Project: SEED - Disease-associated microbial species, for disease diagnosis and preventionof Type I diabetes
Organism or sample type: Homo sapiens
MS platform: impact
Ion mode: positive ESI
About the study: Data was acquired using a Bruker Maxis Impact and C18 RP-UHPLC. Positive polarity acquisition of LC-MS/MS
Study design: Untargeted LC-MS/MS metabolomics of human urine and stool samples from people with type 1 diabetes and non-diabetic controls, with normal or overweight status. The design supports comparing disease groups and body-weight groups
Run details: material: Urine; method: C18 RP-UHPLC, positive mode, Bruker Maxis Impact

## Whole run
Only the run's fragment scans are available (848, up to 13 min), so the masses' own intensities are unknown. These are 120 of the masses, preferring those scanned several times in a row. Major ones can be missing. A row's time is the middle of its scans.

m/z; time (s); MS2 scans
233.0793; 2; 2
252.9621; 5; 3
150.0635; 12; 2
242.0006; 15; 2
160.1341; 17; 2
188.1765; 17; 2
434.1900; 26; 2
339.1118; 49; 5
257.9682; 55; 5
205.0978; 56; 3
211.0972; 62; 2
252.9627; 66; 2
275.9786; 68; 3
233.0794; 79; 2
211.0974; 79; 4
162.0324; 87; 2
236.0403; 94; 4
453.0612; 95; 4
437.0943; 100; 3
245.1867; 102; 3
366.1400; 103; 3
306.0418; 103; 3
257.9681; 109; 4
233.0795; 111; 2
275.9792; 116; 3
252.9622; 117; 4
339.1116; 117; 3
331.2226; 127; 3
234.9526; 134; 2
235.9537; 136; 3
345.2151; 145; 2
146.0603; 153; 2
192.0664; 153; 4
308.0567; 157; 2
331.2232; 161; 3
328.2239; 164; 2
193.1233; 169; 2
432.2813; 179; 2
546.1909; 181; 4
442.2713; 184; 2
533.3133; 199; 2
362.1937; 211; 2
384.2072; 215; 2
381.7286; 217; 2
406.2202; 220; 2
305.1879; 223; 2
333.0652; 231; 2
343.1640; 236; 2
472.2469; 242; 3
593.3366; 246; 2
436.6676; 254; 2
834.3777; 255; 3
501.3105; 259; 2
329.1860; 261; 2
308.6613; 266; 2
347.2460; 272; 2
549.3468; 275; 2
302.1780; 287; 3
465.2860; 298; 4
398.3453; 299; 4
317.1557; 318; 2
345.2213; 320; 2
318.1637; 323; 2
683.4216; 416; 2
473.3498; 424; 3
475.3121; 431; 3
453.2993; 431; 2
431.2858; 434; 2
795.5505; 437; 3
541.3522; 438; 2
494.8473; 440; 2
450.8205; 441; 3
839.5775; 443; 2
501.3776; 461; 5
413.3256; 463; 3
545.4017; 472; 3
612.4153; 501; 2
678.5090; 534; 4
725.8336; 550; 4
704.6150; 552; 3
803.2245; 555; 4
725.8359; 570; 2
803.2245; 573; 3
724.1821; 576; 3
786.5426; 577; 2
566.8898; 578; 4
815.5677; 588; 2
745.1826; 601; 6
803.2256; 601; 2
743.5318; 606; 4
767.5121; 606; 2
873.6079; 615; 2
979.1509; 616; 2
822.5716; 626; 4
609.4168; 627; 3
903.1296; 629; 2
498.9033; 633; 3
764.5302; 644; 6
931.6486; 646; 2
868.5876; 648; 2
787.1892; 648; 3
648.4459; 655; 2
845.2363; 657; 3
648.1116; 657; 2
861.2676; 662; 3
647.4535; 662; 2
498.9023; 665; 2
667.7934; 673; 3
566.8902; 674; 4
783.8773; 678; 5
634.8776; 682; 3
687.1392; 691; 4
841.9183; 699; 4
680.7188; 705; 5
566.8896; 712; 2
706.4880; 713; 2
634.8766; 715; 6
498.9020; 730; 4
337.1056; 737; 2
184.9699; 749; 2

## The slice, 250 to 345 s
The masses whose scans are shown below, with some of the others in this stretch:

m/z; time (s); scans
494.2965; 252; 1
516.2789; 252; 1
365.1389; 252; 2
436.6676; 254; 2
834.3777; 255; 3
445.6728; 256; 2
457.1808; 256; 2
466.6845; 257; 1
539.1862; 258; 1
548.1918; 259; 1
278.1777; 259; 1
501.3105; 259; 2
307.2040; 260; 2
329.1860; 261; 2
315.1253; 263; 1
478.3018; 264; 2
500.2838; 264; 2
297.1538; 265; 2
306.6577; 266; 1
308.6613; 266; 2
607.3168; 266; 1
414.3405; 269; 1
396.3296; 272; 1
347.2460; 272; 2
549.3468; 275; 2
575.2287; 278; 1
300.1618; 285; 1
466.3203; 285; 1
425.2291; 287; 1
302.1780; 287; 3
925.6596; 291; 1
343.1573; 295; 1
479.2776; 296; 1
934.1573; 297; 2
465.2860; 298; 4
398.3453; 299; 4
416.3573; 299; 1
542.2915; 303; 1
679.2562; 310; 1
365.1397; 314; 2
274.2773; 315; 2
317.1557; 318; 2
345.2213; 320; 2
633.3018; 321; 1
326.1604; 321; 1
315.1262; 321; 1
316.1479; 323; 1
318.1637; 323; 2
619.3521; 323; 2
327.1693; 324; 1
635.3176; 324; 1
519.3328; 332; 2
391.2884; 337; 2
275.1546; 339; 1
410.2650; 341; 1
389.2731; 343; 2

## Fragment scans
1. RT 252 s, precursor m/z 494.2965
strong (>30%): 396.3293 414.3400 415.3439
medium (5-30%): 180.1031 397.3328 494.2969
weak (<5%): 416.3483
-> Likely formula C27H43NO5S ([M+H]+, ion C27H44NO5S+). Estimated probability 0.80.
Annotated peaks: 180.1031 C10H14NO2+ | 396.3293 C27H42NO+ | 414.3400 C27H44NO2+ | 494.2969 C27H44NO5S+ (precursor)

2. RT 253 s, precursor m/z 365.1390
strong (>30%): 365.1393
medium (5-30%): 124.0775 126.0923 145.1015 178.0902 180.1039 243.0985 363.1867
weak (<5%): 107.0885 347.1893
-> Best ion formula, uncertain: C20H22NaO5+. This ion alone may not settle the call.

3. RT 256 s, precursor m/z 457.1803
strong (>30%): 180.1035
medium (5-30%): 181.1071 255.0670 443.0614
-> No confident formula. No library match.

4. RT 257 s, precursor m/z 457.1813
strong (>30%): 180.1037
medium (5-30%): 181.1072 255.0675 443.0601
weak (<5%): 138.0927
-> No confident formula. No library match.

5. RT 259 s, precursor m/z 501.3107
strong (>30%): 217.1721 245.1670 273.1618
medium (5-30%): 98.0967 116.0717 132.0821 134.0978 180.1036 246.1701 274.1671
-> Low-mass fragments fit 116.0717 C5H10NO2+, 98.0967 C6H12N+. No confident formula. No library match.

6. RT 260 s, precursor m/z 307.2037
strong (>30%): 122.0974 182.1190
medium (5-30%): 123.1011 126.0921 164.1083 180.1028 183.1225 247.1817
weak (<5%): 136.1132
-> Best ion formula, uncertain: C17H27N2O3+. Estimated probability 0.51.
Annotated peaks: 122.0974 C8H12N+ | 126.0921 C7H12NO+ | 136.1132 C9H14N+ | 164.1083 C10H14NO+ | 180.1028 C10H14NO2+ | 182.1190 C10H16NO2+ | 247.1817 C15H23N2O+

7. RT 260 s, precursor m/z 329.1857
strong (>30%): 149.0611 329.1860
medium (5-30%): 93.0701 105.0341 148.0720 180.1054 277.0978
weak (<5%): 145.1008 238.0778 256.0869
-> Best ion formula, uncertain: C17H26N2NaO3+. A better scan would help confirm this. Estimated probability 0.76.
Annotated peaks: 93.0701 C7H9+ | 105.0341 C7H5O+ | 148.0720 C7H11NNaO+ | 149.0611 C9H9O2+ | 329.1860 C17H26N2NaO3+ (precursor)

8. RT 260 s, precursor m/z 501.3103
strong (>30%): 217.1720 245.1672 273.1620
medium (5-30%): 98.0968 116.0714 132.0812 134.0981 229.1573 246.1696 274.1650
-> Low-mass fragments fit 116.0714 C5H10NO2+, 98.0968 C6H12N+. No confident formula. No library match.

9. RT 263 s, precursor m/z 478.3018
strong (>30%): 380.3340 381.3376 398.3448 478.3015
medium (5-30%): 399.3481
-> Best ion formula, uncertain: C27H44NO4S+. Estimated probability 0.63.
Annotated peaks: 380.3340 C27H42N+ | 398.3448 C27H44NO+ | 478.3015 C27H44NO4S+ (precursor)

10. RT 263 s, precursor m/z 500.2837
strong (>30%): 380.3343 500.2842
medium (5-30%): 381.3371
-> Best ion formula, uncertain: C27H43NNaO4S+. A better scan would help confirm this.

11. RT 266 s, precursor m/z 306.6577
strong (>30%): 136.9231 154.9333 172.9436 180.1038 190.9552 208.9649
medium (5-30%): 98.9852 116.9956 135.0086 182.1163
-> No confident formula. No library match.

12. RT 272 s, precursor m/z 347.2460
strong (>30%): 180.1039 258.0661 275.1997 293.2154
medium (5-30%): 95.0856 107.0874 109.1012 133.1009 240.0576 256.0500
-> Likely formula C18H34O6 ([M+H]+, ion C18H35O6+). Some main peaks are unassigned, so the spectrum may be mixed.

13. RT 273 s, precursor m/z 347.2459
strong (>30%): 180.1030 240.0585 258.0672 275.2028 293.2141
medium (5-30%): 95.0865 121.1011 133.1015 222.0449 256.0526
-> Likely formula C18H34O6 ([M+H]+, ion C18H35O6+). Some main peaks are unassigned, so the spectrum may be mixed.

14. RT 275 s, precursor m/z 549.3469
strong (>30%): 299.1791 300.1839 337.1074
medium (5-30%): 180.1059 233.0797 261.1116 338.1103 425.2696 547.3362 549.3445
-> Likely formula C32H44N4O4 ([M+H]+, ion C32H45N4O4+). A better scan would help confirm this. Estimated probability 0.83.
Annotated peaks: 425.2696 C27H37O4+ | 549.3445 C32H45N4O4+ (precursor)

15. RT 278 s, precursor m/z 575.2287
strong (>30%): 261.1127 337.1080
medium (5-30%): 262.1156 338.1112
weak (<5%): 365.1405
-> Best ion formula, uncertain: C31H36NaO9+. Estimated probability 0.60.

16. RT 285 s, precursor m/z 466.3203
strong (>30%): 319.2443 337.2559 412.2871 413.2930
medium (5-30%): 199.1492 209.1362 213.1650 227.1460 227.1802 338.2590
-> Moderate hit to glycocholic acid, OC1CC2CC(O)CCC2(C)C2CC(O)C3(C)C(C(C)CCC(=O)NCC(=O)O)CCC3C12; C26H43NO6 as [M+H]+. The formula is firmer than the structure.
Annotated peaks: 199.1492 C15H19+ | 209.1362 C9H21O5+ | 213.1650 C16H21+ | 227.1460 C16H19O+ | 227.1802 C17H23+ | 319.2443 C24H31+ | 412.2871 C26H38NO3+

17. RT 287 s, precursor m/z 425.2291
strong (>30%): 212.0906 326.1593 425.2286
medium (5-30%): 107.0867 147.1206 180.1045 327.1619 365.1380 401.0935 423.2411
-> Likely formula C19H34N2O7 ([M+Na]+, ion C19H34N2NaO7+). Estimated probability 0.92.
Annotated peaks: 107.0867 C8H11+ | 425.2286 C19H34N2NaO7+ (precursor)

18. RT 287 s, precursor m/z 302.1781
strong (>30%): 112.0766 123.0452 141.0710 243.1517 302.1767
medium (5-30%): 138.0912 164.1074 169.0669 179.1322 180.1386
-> Likely formula C18H23NO3 ([M+H]+, ion C18H24NO3+). A better scan would help confirm this. Estimated probability 0.82.
Possible structures for C18H23NO3 [M+H]+ (probability): O=C(C=CC=CCCc1ccc(O)c(O)c1)N1CCCCC1 (in silico) (14%) | something else (86%)
Annotated peaks: 112.0766 C6H10NO+ | 123.0452 C7H7O2+ | 138.0912 C8H12NO+ | 141.0710 C11H9+ | 164.1074 C10H14NO+ | 169.0669 C12H9O+ | 180.1386 C11H18NO+ | 302.1767 C18H24NO3+ (precursor)

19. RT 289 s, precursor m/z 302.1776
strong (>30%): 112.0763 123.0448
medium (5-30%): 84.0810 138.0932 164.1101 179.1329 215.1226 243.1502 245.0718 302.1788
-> Likely formula C18H23NO3 ([M+H]+, ion C18H24NO3+). A better scan would help confirm this. Estimated probability 0.83.
Possible structures for C18H23NO3 [M+H]+ (probability): O=C(C=CC=CCCc1ccc(O)c(O)c1)N1CCCCC1 (in silico) (16%) | something else (84%)
Annotated peaks: 84.0810 C5H10N+ | 112.0763 C6H10NO+ | 123.0448 C7H7O2+ | 138.0932 C8H12NO+ | 302.1788 C18H24NO3+ (precursor)

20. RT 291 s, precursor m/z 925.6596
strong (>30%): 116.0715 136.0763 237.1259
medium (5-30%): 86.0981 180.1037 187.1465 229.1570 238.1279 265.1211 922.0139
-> Low-mass fragments fit 116.0715 C5H10NO2+, 86.0981 C5H12N+. Commonly read as 86.0981 (leucine or isoleucine immonium), though other structures fit. No confident formula. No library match.

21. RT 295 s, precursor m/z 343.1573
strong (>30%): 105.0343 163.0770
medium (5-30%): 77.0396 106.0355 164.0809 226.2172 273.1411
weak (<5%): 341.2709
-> Likely Di(propylene glycol) dibenzoate, CC(COCC(C)OC(=O)c1ccccc1)OC(=O)c1ccccc1 or a close isomer (C20H22O5, [M+H]+). Estimated probability 0.83.
Possible structures for C20H22O5 [M+H]+ (probability): Di(propylene glycol) dibenzoate, CC(COCC(C)OC(=O)c1ccccc1)OC(=O)c1ccccc1 (41%) | 2-(2-benzoyloxypropoxy)propyl benzoate, CC(COC(=O)c1ccccc1)OCC(C)OC(=O)c1ccccc1 (11%) | 3-(3-benzoyloxypropoxy)propyl benzoate, O=C(OCCCOCCCOC(=O)c1ccccc1)c1ccccc1 (10%) | 2-(1-benzoyloxypropan-2-yloxy)propyl benzoate, CC(COC(=O)c1ccccc1)OC(C)COC(=O)c1ccccc1 (9%) | something else (29%)
Annotated peaks: 77.0396 C6H5+ | 105.0343 C7H5O+ | 163.0770 C10H11O2+

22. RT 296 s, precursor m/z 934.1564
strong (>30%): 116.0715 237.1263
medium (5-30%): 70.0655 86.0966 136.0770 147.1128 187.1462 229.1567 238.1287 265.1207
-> Low-mass fragments fit 116.0715 C5H10NO2+, 86.0966 C5H12N+, 70.0655 C4H8N+. Commonly read as 86.0966 (leucine or isoleucine immonium), though other structures fit. No confident formula. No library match.

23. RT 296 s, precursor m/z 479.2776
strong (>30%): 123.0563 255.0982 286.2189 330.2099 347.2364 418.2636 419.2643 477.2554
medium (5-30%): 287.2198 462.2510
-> Composition C25H39N2O7+; not identified further. Estimated probability 0.92.
Annotated peaks: 123.0563 C6H7N2O+ | 255.0982 C11H15N2O5+ | 286.2189 C19H28NO+ | 347.2364 C20H31N2O3+ | 418.2636 C24H36NO5+ | 462.2510 C25H36NO7+

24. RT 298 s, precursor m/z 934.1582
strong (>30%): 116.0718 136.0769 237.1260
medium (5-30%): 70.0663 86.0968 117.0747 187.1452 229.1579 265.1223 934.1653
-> Low-mass fragments fit 116.0718 C5H10NO2+, 86.0968 C5H12N+, 70.0663 C4H8N+. Commonly read as 86.0968 (leucine or isoleucine immonium), though other structures fit. No confident formula. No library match.

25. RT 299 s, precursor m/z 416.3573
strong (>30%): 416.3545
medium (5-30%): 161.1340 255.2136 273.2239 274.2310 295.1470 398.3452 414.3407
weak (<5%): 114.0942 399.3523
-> Likely Tomatidine, CC1CCC2(NC1)OC1CC3C4CCC5CC(O)CCC5(C)C4CCC3(C)C1C2C or a close isomer (C27H45NO2, [M+H]+). A better scan would help confirm this. Estimated probability 0.80.
Possible structures for C27H45NO2 [M+H]+ (probability): Tomatidine, CC1CCC2(NC1)OC1CC3C4CCC5CC(O)CCC5(C)C4CCC3(C)C1C2C (42%) | COC1CCC2C(CCC3C2CCC2(C)C3CC3OC4(CCC(C)CN4)C(C)C32)C1 (6%) | CC1=C(CCC(C)CN)OC2CC3C4CCC5CC(O)CCC5(C)C4CCC3(C)C12 (4%) | something else (48%)
Annotated peaks: 161.1340 C12H17+ | 255.2136 C19H27+ | 273.2239 C19H29O+ | 398.3452 C27H44NO+ | 416.3545 C27H46NO2+ (precursor)

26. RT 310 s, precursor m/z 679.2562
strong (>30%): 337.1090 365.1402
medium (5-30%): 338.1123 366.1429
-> Candidate ion formulas, none certain: C33H43O15+, score 0.23; C40H39O10+, score 0.11. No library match.

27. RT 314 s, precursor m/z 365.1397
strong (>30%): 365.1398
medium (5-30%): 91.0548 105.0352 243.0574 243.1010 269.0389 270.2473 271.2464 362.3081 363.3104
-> Best ion formula, uncertain: C20H22NaO5+. This ion alone may not settle the call.

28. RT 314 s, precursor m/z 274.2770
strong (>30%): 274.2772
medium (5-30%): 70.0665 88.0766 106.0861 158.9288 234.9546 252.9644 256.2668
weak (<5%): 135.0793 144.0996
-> Composition C16H36NO2+; not identified further. A better scan would help confirm this.

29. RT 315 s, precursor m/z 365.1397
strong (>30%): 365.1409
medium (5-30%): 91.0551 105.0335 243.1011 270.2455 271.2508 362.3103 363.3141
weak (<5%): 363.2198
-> Best ion formula, uncertain: C20H22NaO5+. This ion alone may not settle the call.

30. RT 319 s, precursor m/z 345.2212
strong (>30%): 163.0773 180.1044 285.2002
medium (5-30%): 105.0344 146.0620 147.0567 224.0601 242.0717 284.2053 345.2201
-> Best ion formula, uncertain: C20H29N2O3+. A better scan would help confirm this. Some main peaks are unassigned, so the spectrum may be mixed.

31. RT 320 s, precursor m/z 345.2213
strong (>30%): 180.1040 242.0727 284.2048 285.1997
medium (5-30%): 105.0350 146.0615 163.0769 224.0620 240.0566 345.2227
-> Best ion formula, uncertain: C20H29N2O3+. A better scan would help confirm this. Estimated probability 0.65.
Annotated peaks: 105.0350 C7H5O+ | 146.0615 C9H8NO+ | 163.0769 C10H11O2+ | 180.1040 C10H14NO2+ | 285.1997 C18H25N2O+

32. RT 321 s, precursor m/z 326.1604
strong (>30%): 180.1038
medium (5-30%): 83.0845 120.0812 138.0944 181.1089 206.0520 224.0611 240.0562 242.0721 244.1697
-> Precursor loses C6H10O4 to 180.1038. Low-mass fragments fit 83.0845 C6H11+. No confident formula. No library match.

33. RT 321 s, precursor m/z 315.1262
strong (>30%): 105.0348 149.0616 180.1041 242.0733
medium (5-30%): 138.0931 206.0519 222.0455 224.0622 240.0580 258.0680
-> Best ion formula, uncertain: C18H19O5+. A better scan would help confirm this. Estimated probability 0.83.
Annotated peaks: 105.0348 C7H5O+ | 149.0616 C9H9O2+

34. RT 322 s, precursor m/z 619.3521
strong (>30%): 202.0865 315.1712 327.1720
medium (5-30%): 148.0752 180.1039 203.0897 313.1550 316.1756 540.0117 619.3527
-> Likely Stercobilinogen, CCC1C(=O)NC(Cc2[nH]c(Cc3[nH]c(CC4NC(=O)C(C)C4CC)c(C)c3CCC(=O)O)c(CCC(=O)O)c2C)C1C (C33H48N4O6, [M+Na]+). Estimated probability 0.72. Class: Tetrapyrroles and derivatives.
Possible structures for C33H48N4O6 [M+Na]+ (probability): Stercobilinogen, CCC1C(=O)NC(Cc2[nH]c(Cc3[nH]c(CC4NC(=O)C(C)C4CC)c(C)c3CCC(=O)O)c(CCC(=O)O)c2C)C1C (72%) | something else (28%)
Annotated peaks: 180.1039 C10H14NO2+ | 619.3527 C33H48N4NaO6+ (precursor)

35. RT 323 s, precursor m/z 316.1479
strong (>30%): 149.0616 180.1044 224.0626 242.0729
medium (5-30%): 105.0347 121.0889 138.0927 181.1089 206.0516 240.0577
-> Candidate ion formulas, none certain: C17H19FN3O2+, score 0.83. If right, neutral C17H18FN3O2, [M+H]+. Assuming C17H19FN3O2+: assigned product ions: 242.0729 C13H9FN3O+, 149.0616 C9H9O2+. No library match.

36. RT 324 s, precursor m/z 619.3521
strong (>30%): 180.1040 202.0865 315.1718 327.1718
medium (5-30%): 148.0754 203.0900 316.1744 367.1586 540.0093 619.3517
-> Likely Stercobilinogen, CCC1C(=O)NC(Cc2[nH]c(Cc3[nH]c(CC4NC(=O)C(C)C4CC)c(C)c3CCC(=O)O)c(CCC(=O)O)c2C)C1C (C33H48N4O6, [M+Na]+). Estimated probability 0.70.
Possible structures for C33H48N4O6 [M+Na]+ (probability): Stercobilinogen, CCC1C(=O)NC(Cc2[nH]c(Cc3[nH]c(CC4NC(=O)C(C)C4CC)c(C)c3CCC(=O)O)c(CCC(=O)O)c2C)C1C (70%) | something else (30%)
Annotated peaks: 148.0754 C9H10NO+ | 180.1040 C10H14NO2+ | 202.0865 C12H12NO2+ | 619.3517 C33H48N4NaO6+ (precursor)

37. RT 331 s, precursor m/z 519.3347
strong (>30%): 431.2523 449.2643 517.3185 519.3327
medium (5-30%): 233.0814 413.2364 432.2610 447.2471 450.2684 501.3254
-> Precursor loses H2O to 501.3254. Candidate ion formulas, none certain: C31H43N4O3+, score 0.13. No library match.

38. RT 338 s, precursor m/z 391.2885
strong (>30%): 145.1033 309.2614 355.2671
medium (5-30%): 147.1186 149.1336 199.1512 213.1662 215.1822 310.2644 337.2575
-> Likely formula C24H38O4 ([M+H]+, ion C24H39O4+). A better scan would help confirm this. Estimated probability 0.87.
Annotated peaks: 147.1186 C11H15+ | 149.1336 C11H17+ | 213.1662 C16H21+ | 215.1822 C16H23+ | 309.2614 C23H33+ | 355.2671 C24H35O2+

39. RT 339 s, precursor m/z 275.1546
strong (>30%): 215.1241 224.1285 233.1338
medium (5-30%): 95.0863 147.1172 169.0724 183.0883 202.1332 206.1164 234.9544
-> Low-mass fragments fit 95.0863 C7H11+. No confident formula. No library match.

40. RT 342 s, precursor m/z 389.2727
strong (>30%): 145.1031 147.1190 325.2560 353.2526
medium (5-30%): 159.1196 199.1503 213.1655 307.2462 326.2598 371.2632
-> Best ion formula, uncertain: C24H37O4+. A better scan would help confirm this.

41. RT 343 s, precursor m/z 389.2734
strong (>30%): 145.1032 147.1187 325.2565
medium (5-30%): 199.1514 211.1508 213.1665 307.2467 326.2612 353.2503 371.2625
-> [M+H]+ of C24H36O4; best candidate, uncertain: 3,12-Diketocholanic acid, CC(CCC(=O)O)C1CCC2C3CCC4CC(=O)CCC4(C)C3CC(=O)C12C. Estimated probability 0.69.
Possible structures for C24H36O4 [M+H]+ (probability): 3,12-Diketocholanic acid, CC(CCC(=O)O)C1CCC2C3CCC4CC(=O)CCC4(C)C3CC(=O)C12C (69%) | 7,12-Dioxo-5beta-cholan-24-oic acid, CC(CCC(=O)O)C1CCC2C3C(=O)CC4CCCCC4(C)C3CC(=O)C12C (3%) | something else (28%)
Annotated peaks: 145.1032 C11H13+ | 147.1187 C11H15+ | 211.1508 C16H19+ | 213.1665 C16H21+ | 325.2565 C23H33O+ | 353.2503 C24H33O2+ | 371.2625 C24H35O3+

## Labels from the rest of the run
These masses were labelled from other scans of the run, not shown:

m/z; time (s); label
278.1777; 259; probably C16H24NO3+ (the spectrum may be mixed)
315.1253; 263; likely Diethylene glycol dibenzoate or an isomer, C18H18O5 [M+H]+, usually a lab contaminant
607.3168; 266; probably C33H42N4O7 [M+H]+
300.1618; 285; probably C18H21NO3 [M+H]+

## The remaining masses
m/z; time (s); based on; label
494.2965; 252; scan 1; probably C27H43NO5S [M+H]+
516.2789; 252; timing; probably [M+Na]+ of the molecule that gives 494.2965 (C27H43NO5S)
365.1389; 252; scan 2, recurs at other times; tentatively C20H22NaO5+ (perhaps background, or a peak's tail)
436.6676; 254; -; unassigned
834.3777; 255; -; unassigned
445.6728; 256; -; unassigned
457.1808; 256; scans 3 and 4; unassigned
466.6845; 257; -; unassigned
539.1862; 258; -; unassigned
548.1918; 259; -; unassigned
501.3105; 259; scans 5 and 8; unassigned
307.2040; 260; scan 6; tentatively C17H27N2O3+
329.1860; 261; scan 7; tentatively C17H26N2NaO3+
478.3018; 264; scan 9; tentatively C27H44NO4S+
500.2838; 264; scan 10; tentatively C27H43NNaO4S+
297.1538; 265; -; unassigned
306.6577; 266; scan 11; unassigned
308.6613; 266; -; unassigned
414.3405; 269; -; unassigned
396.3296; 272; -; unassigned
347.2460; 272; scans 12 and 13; probably C18H34O6 [M+H]+ (the spectrum may be mixed)
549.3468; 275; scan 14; probably C32H44N4O4 [M+H]+
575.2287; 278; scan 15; tentatively C31H36NaO9+
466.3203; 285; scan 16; tentatively glycocholic acid or an isomer, C26H43NO6 [M+H]+
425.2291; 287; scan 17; probably C19H34N2O7 [M+Na]+
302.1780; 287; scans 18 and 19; probably C18H23NO3 [M+H]+
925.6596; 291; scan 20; unassigned
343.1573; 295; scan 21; likely Di(propylene glycol) dibenzoate or an isomer, C20H22O5 [M+H]+, usually a lab contaminant
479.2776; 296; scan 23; C25H39N2O7+
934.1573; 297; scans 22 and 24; unassigned
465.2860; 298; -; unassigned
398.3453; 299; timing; probably [M+H-H2O]+ of the molecule that gives 416.3573 (likely Tomatidine or an isomer)
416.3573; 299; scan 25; likely Tomatidine or an isomer, C27H45NO2 [M+H]+
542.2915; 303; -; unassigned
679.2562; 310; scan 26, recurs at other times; unassigned (perhaps background, or a peak's tail)
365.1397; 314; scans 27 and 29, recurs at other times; tentatively C20H22NaO5+ (perhaps background, or a peak's tail)
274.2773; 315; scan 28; probably C16H36NO2+
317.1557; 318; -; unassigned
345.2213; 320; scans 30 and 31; tentatively C20H29N2O3+ (the spectrum may be mixed)
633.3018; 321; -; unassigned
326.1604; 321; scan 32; unassigned
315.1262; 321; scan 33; tentatively C18H19O5+
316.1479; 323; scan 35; unassigned
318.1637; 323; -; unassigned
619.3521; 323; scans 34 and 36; likely Stercobilinogen, C33H48N4O6 [M+Na]+
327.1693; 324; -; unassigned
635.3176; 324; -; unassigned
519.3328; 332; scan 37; unassigned
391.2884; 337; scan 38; probably C24H38O4 [M+H]+
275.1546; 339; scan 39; unassigned
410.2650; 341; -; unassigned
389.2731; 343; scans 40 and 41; tentatively 3,12-Diketocholanic acid, C24H36O4 [M+H]+

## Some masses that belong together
- At 252 s, 2 masses probably come from one molecule, C27H43NO5S: 494.2965 [M+H]+ and 516.2789 [M+Na]+.
- At 299 s, 2 masses probably come from one molecule, likely Tomatidine or an isomer (C27H45NO2): 416.3573 [M+H]+ and 398.3453 [M+H-H2O]+.